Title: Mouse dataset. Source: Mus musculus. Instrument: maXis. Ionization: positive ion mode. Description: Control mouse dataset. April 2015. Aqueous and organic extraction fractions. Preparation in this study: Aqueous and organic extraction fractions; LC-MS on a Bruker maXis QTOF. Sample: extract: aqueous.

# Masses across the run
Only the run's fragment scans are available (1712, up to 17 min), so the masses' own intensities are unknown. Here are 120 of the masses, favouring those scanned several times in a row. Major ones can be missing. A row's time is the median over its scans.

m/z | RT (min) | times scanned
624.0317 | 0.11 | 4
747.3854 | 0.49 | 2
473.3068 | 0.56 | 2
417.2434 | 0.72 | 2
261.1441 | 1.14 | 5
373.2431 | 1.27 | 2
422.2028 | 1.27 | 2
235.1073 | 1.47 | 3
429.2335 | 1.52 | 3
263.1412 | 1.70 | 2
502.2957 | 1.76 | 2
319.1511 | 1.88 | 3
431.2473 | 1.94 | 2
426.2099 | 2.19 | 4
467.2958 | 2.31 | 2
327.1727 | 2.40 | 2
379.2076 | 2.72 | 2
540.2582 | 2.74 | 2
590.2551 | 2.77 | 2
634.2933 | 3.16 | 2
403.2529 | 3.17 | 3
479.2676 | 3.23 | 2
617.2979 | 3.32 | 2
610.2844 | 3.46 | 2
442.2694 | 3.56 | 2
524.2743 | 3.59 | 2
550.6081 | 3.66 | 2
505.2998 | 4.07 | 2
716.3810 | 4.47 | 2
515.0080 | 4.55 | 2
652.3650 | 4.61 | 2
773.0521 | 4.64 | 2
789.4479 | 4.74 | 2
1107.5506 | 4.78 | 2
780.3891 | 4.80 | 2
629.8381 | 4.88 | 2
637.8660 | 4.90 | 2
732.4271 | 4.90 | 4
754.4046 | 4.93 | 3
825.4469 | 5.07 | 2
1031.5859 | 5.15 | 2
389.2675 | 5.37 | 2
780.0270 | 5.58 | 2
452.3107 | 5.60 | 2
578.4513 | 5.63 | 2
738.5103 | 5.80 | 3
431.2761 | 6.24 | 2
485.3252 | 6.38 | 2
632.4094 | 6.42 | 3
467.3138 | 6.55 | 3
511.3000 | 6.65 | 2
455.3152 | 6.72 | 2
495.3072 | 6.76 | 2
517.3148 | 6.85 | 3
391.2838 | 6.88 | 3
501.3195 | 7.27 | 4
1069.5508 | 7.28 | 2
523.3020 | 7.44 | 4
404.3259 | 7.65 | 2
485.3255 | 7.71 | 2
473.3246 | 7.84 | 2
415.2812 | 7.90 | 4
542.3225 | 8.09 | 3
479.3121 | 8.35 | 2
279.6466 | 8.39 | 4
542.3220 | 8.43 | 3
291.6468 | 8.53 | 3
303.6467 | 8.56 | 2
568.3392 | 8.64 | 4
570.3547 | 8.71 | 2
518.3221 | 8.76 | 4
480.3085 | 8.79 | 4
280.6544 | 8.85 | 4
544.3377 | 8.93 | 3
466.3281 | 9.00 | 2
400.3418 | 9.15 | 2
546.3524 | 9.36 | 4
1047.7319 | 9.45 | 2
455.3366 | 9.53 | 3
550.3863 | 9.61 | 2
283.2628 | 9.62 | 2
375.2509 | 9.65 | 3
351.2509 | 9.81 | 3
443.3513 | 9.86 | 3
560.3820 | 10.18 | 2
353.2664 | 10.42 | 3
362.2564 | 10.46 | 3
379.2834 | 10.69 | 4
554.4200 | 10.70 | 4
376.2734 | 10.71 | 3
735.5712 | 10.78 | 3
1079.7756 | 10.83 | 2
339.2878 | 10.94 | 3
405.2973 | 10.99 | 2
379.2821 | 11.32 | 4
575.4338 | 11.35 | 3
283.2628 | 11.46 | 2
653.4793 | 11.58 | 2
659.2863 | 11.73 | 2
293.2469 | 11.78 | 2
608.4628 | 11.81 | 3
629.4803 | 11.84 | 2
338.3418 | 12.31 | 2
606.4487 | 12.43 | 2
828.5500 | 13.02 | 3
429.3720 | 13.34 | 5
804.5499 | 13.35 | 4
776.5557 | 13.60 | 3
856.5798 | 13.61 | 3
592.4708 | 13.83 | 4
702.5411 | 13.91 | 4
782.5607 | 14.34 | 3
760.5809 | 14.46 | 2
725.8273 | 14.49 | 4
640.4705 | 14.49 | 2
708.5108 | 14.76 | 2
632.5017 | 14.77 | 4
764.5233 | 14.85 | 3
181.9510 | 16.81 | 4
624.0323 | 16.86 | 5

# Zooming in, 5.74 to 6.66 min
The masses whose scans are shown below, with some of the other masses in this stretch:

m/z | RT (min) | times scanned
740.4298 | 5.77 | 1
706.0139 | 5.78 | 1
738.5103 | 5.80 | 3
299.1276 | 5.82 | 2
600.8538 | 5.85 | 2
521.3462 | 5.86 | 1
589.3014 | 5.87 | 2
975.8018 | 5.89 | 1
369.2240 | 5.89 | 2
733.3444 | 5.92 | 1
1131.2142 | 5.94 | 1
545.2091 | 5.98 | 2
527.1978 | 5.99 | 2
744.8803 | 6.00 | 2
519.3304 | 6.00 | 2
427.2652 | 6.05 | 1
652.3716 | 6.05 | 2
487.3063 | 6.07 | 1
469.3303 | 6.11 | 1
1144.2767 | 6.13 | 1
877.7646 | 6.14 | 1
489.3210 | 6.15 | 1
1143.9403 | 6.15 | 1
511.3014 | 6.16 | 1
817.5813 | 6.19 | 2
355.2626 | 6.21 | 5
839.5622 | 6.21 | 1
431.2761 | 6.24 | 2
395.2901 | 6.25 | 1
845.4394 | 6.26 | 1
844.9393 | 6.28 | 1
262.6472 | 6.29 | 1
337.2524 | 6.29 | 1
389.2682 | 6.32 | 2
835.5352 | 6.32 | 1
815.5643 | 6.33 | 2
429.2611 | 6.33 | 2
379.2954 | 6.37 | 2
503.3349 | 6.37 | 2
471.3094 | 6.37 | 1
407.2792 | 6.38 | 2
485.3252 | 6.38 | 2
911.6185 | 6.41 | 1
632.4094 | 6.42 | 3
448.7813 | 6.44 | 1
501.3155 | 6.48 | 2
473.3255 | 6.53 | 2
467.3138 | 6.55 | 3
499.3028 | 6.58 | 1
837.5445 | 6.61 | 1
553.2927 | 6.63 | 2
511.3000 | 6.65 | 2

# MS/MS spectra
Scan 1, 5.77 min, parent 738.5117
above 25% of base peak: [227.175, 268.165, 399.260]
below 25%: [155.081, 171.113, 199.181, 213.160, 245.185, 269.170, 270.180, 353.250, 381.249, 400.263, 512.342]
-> C37H68N7O8+; most likely C37H67N7O8 as [M+H]+. No structure assigned. Confidence 0.83.
Annotated peaks:
- 155.081 C7H11N2O2+
- 171.113 C8H15N2O2+
- 199.181 C11H23N2O+
- 213.160 C11H21N2O2+
- 227.175 C12H23N2O2+
- 245.185 C12H25N2O3+
- 268.165 C13H22N3O3+
- 270.180 C13H24N3O3+
- 353.250 C13H33N6O5+
- 399.260 C19H35N4O5+

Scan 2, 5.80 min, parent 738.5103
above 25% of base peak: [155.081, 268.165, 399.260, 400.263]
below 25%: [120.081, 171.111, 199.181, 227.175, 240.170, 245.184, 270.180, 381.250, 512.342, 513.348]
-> C37H68N7O8+; most likely C37H67N7O8 as [M+H]+. No structure assigned. Confidence 0.84.
Annotated peaks:
- 120.081 C8H10N+
- 155.081 C7H11N2O2+
- 199.181 C11H23N2O+
- 227.175 C12H23N2O2+
- 240.170 C12H22N3O2+
- 268.165 C13H22N3O3+
- 270.180 C13H24N3O3+
- 399.260 C19H35N4O5+

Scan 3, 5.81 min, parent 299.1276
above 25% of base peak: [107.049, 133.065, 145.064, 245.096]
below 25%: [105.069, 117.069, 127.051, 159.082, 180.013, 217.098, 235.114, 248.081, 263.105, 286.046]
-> C18H19O4+; most likely C18H18O4 as [M+H]+. No structure assigned. Confidence 0.83.
Annotated peaks:
- 105.069 C8H9+ (C10H10O4 lost)
- 107.049 C7H7O+ (C11H12O3 lost)
- 117.069 C9H9+ (C9H10O4 lost)
- 133.065 C9H9O+ (C9H10O3 lost)
- 145.064 C10H9O+ (C8H10O3 lost)
- 245.096 C18H13O+ (3 H2O lost)
- 263.105 C18H15O2+ (2 H2O lost)
Chance of each structure for C18H18O4 [M+H]+:
- Enterolactone, O=C1OCC(Cc2cccc(O)c2)C1Cc1cccc(O)c1 (0.28)
- 3,4-bis[(4-hydroxyphenyl)methyl]oxolan-2-one, O=C1OCC(Cc2ccc(O)cc2)C1Cc1ccc(O)cc1 (0.06)
- none of these (0.66)

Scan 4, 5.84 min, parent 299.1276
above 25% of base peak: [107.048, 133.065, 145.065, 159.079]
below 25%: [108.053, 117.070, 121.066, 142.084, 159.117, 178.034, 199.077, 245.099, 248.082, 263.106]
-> [M+H]+ of C18H18O4, probably Enterolactone, O=C1OCC(Cc2cccc(O)c2)C1Cc1cccc(O)c1. Confidence 0.81.
Annotated peaks:
- 107.048 C7H7O+ (*Cc1cccc(O)c1)
- 117.070 C9H9+ (C9H10O4 lost)
- 121.066 C8H9O+ (C10H10O3 lost)
- 133.065 C9H9O+ (C9H10O3 lost)
- 145.065 C10H9O+ (C8H10O3 lost)
- 159.117 C12H15+ (C6H4O4 lost)
- 199.077 C13H11O2+ (C5H8O2 lost)
- 248.082 C17H12O2+•
- 263.106 C18H15O2+ (2 H2O lost)
Chance of each structure for C18H18O4 [M+H]+:
- Enterolactone, O=C1OCC(Cc2cccc(O)c2)C1Cc1cccc(O)c1 (0.81)
- 4,5-bis[(3-hydroxyphenyl)methyl]oxolan-3-one, O=C1COC(Cc2cccc(O)c2)C1Cc1cccc(O)c1 (0.04)
- none of these (0.15)

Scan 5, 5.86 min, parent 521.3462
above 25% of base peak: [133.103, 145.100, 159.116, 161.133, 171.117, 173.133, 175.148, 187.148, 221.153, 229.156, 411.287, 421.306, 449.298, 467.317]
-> C30H49O7+; most likely C30H48O7 as [M+H]+. No structure assigned. Confidence 0.93.
Annotated peaks:
- 145.100 C11H13+
- 159.116 C12H15+
- 161.133 C12H17+
- 171.117 C13H15+
- 173.133 C13H17+
- 175.148 C13H19+
- 187.148 C14H19+
- 221.153 C14H21O2+
- 411.287 C27H39O3+
- 467.317 C30H43O4+ (3 H2O lost)

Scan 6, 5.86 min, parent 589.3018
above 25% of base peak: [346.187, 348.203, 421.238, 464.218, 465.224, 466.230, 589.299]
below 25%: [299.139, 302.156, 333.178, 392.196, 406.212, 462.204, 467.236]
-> C33H41N4O6+; most likely C33H40N4O6 as [M+H]+. No structure assigned. Confidence 0.84.
Annotated peaks:
- 299.139 C17H19N2O3+
- 302.156 C12H22N4O5+•
- 346.187 C19H26N2O4+•
- 348.203 C19H28N2O4+•
- 392.196 C23H26N3O3+ (C10H15NO3 lost)
- 406.212 C24H28N3O3+ (C9H13NO3 lost)
- 464.218 C26H30N3O5+ (C7H11NO lost)
- 465.224 C28H33O6+ (C5H8N4 lost)
- 466.230 C26H32N3O5+ (C7H9NO lost)
Chance of each structure for C33H40N4O6 [M+H]+:
- CC=C1C(=CC2=NC(=Cc3[nH]c(CC4NC(=O)C(CC)=C4C)c(C)c3CCC(=O)O)C(CCC(=O)O)=C2C)NC(=O)C1C (in silico) (0.13)
- none of these (0.87)

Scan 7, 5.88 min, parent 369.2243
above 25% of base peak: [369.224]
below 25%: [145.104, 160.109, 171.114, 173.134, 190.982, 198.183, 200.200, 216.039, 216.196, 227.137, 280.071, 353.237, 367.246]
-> Ion formula C18H34NaO6+; adduct and structure open. Another ion of the same compound would help confirm this.

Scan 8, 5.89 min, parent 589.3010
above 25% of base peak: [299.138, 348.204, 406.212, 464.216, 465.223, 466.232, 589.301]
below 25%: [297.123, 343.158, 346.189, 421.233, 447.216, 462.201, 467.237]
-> C33H41N4O6+; most likely C33H40N4O6 as [M+H]+. No structure assigned. Confidence 0.93.
Annotated peaks:
- 297.123 C17H17N2O3+
- 299.138 C17H19N2O3+
- 343.158 C23H21NO2+•
- 348.204 C19H28N2O4+•
- 406.212 C24H28N3O3+ (C9H13NO3 lost)
- 421.233 C22H33N2O6+ (C11H8N2 lost)
- 447.216 C28H31O5+ (C5H10N4O lost)
- 462.201 C26H28N3O5+ (C7H13NO lost)
- 464.216 C26H30N3O5+ (C7H11NO lost)
- 465.223 C26H31N3O5+•
- 466.232 C26H32N3O5+ (C7H9NO lost)
- 589.301 precursor

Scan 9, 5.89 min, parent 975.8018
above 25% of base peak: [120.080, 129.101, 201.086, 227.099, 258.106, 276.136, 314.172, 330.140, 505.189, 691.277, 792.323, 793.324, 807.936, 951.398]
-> Low-mass fragments fit 120.080 C8H10N+.

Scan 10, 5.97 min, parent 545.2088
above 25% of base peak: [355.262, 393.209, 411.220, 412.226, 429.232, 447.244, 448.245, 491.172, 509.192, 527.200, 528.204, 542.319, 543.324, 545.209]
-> Losses from the precursor: H2O to 527.200. Candidate ion formulas, none certain: C23H37N4O7S2+ 0.10.

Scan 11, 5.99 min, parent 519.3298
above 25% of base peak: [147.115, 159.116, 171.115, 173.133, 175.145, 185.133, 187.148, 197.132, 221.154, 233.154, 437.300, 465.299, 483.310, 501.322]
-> C30H47O7+; most likely C30H46O7 as [M+H]+. No structure assigned. Confidence 0.91.
Annotated peaks:
- 159.116 C12H15+
- 173.133 C13H17+
- 185.133 C14H17+
- 187.148 C14H19+
- 197.132 C15H17+
- 221.154 C14H21O2+
- 233.154 C15H21O2+
- 465.299 C30H41O4+ (3 H2O lost)
- 483.310 C30H43O5+ (2 H2O lost)
- 501.322 C30H45O6+ (H2O lost)

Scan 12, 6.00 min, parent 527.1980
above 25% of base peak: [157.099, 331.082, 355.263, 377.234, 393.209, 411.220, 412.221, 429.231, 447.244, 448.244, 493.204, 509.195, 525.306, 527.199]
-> Losses from the precursor: SO3 to 447.244.

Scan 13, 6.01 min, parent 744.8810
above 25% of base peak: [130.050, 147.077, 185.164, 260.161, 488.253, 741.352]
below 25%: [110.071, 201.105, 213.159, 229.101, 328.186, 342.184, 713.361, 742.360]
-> Low-mass fragments fit 130.050 C5H8NO3+.

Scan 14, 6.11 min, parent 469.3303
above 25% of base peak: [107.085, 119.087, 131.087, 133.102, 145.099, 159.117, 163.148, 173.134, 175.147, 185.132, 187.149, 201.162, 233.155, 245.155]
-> Ion formula C30H45O4+; adduct and structure open. Confidence 1.00.
Annotated peaks:
- 107.085 C8H11+
- 131.087 C10H11+
- 133.102 C10H13+
- 159.117 C12H15+
- 163.148 C12H19+
- 175.147 C13H19+
- 185.132 C14H17+
- 187.149 C14H19+
- 201.162 C15H21+
- 233.155 C15H21O2+
- 245.155 C16H21O2+

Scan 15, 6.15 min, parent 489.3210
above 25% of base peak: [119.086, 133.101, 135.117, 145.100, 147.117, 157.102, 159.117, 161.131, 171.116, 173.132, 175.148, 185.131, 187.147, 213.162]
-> Level 3: related to the [M+H]+ ion of Bridgesigenin A, CC1(CO)CC2C3=CCC4C5(C)CCC(O)C(C)(C)C5CCC4(C)C3(C)C3CC2(CC1O)C(=O)O3, with +O -CH2 (+1.9793 Da). Likely C29H44O6, observed as [M+H]+. The scaffold is a hypothesis.
Annotated peaks:
- 119.086 C9H11+
- 133.101 C10H13+
- 135.117 C10H15+
- 145.100 C11H13+
- 147.117 C11H15+
- 157.102 C12H13+
- 159.117 C12H15+
- 161.131 C12H17+
- 171.116 C13H15+
- 173.132 C13H17+
- 175.148 C13H19+
- 187.147 C14H19+

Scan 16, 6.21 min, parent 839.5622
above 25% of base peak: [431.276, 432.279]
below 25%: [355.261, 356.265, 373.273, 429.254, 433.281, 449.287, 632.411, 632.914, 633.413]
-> Ion formula C48H80NaO10+; adduct and structure open. Confidence 1.00. Likely class: Steroids and steroid derivatives.

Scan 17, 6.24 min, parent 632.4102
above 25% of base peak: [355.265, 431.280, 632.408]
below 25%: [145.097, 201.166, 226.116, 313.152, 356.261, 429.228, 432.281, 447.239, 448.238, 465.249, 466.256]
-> No annotation.

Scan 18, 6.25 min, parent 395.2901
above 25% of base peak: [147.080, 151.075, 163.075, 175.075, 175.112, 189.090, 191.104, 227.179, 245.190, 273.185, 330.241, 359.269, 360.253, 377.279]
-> Ion formula probably C22H39N2O4+. Confidence 0.52.
Annotated peaks:
- 147.080 C10H11O+
- 151.075 C9H11O2+
- 163.075 C10H11O2+
- 175.075 C11H11O2+
- 175.112 C12H15O+
- 189.090 C12H13O2+
- 191.104 C7H15N2O4+
- 245.190 C17H25O+ (C5H14N2O3 lost)
- 330.241 C21H32NO2+
- 359.269 C22H35N2O2+ (2 H2O lost)
- 360.253 C22H34NO3+ (H2O + NH3 lost)
- 377.279 C22H37N2O3+ (H2O lost)

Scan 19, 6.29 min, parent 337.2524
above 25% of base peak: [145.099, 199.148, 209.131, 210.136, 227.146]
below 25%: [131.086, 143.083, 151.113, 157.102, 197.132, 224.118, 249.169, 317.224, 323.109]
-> Ion formula probably C24H33O+. Some main peaks are unassigned, so the spectrum may be mixed.

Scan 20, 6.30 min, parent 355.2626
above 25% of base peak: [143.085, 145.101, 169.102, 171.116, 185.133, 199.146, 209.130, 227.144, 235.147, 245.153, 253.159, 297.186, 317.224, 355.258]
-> Low-mass fragments fit 171.116 C13H15+, 169.102 C13H13+, 145.101 C11H13+, 143.085 C11H11+.

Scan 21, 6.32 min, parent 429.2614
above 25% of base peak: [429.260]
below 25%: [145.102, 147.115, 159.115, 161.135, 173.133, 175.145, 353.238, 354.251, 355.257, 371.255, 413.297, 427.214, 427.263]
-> Ion formula probably C24H38NaO5+.

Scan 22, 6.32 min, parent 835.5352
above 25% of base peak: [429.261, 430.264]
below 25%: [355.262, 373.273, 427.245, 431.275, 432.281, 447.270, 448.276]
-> Ion formula C48H76NaO10+; adduct and structure open. Confidence 0.97. Likely class: Steroids and steroid derivatives.

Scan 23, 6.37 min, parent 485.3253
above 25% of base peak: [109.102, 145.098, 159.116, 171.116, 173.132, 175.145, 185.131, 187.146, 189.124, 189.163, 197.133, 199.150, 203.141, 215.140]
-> Ion formula probably C30H45O5+. Confidence 0.55.
Annotated peaks:
- 109.102 C8H13+
- 159.116 C12H15+
- 171.116 C13H15+
- 173.132 C13H17+
- 185.131 C14H17+
- 189.163 C14H21+
- 197.133 C15H17+

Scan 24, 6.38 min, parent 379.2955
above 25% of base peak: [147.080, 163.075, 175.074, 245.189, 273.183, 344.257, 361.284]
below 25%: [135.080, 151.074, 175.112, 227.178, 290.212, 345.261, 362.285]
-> Ion formula probably C22H39N2O3+. Confidence 0.54.
Annotated peaks:
- 135.080 C9H11O+
- 147.080 C10H11O+
- 151.074 C9H11O2+
- 163.075 C10H11O2+
- 175.074 C11H11O2+
- 175.112 C12H15O+
- 245.189 C17H25O+ (C5H14N2O2 lost)
- 290.212 C18H28NO2+ (C4H11NO lost)
- 344.257 C22H34NO2+ (H2O + NH3 lost)
- 361.284 C22H37N2O2+ (H2O lost)

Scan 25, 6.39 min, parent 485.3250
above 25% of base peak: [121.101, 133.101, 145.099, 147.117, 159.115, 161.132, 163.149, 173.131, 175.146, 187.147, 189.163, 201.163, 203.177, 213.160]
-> Ion formula C30H45O5+; adduct and structure open. Confidence 1.00.
Annotated peaks:
- 121.101 C9H13+
- 133.101 C10H13+
- 147.117 C11H15+
- 161.132 C12H17+
- 163.149 C12H19+
- 173.131 C13H17+
- 187.147 C14H19+
- 189.163 C14H21+
- 201.163 C15H21+

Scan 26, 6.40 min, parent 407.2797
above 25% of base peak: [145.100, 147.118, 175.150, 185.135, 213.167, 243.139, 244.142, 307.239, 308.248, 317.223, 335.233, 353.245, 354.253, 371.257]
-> Ion formula C24H39O5+; adduct and structure open. This scan alone may not settle the call. Some main peaks are unassigned, so the spectrum may be mixed.

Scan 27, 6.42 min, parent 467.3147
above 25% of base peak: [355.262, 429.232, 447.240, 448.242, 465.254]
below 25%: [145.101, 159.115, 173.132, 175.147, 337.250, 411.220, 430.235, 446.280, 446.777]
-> Ion formula C30H43O4+; adduct and structure open. May be an in-source fragment. Some main peaks are unassigned, so the spectrum may be mixed.

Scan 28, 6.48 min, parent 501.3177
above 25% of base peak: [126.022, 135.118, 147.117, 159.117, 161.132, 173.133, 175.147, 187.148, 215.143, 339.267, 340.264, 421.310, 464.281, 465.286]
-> Ion formula probably C30H45O6+. The call may need more than this one scan. Confidence 0.54.
Annotated peaks:
- 135.118 C10H15+
- 147.117 C11H15+
- 159.117 C12H15+
- 161.132 C12H17+
- 173.133 C13H17+
- 175.147 C13H19+
- 187.148 C14H19+
- 215.143 C15H19O+
- 339.267 C24H35O+ (C6H10O5 lost)
- 421.310 C29H41O2+ (CH4O4 lost)

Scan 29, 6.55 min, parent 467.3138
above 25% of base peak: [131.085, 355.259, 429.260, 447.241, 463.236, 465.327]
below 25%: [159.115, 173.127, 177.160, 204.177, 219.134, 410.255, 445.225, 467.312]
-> Low-mass fragments fit 131.085 C10H11+.

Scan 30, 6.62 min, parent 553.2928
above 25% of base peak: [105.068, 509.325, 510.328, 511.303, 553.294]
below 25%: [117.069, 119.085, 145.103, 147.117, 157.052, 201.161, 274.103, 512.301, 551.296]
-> Low-mass fragments fit 147.117 C11H15+, 117.069 C9H9+.

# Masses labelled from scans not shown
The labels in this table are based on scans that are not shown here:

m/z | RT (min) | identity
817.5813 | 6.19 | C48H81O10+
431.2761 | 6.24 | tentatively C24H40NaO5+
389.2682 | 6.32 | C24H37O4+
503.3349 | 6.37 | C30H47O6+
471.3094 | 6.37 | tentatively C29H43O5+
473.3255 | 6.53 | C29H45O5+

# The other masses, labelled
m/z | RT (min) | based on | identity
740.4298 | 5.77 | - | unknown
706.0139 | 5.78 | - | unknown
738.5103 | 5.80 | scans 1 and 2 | probably C37H67N7O8 [M+H]+
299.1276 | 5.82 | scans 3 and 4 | likely Enterolactone, C18H18O4 [M+H]+
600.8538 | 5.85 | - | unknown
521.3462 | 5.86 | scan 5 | probably C30H48O7 [M+H]+
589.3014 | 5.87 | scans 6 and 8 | probably C33H40N4O6 [M+H]+
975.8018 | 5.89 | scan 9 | unknown
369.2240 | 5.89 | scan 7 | probably C18H34NaO6+
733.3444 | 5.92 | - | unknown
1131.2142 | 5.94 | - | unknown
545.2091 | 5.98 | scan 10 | unknown
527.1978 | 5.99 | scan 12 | unknown
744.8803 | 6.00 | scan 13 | unknown
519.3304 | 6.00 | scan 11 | probably C30H46O7 [M+H]+
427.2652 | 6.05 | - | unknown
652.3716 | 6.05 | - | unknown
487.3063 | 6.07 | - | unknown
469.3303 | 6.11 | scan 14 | C30H45O4+
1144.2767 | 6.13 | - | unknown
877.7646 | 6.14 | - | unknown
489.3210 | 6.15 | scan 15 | probably C29H44O6 [M+H]+
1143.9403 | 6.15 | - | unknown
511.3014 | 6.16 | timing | probably [M+Na]+ of the molecule that gives 489.3210 (C29H44O6)
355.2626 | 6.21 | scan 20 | unknown
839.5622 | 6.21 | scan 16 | C48H80NaO10+
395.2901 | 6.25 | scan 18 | tentatively C22H39N2O4+
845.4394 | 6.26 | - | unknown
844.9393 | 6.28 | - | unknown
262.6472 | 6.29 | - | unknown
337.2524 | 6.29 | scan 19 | tentatively C24H33O+ (the spectrum may be mixed)
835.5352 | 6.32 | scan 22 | C48H76NaO10+
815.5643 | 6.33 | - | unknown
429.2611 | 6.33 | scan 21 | tentatively C24H38NaO5+
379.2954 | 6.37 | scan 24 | tentatively C22H39N2O3+
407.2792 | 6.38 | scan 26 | probably C24H39O5+ (the spectrum may be mixed)
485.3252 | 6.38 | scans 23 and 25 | tentatively C30H45O5+
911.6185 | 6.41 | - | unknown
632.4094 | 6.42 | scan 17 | unknown
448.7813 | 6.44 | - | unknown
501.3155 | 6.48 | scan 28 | tentatively C30H45O6+
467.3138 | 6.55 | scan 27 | probably C30H43O4+ (the spectrum may be mixed)
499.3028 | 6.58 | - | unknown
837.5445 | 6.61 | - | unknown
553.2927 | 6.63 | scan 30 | unknown
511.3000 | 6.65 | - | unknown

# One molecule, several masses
- At 6.15 min, 2 masses probably come from one molecule, C29H44O6: 489.3210 [M+H]+ and 511.3014 [M+Na]+.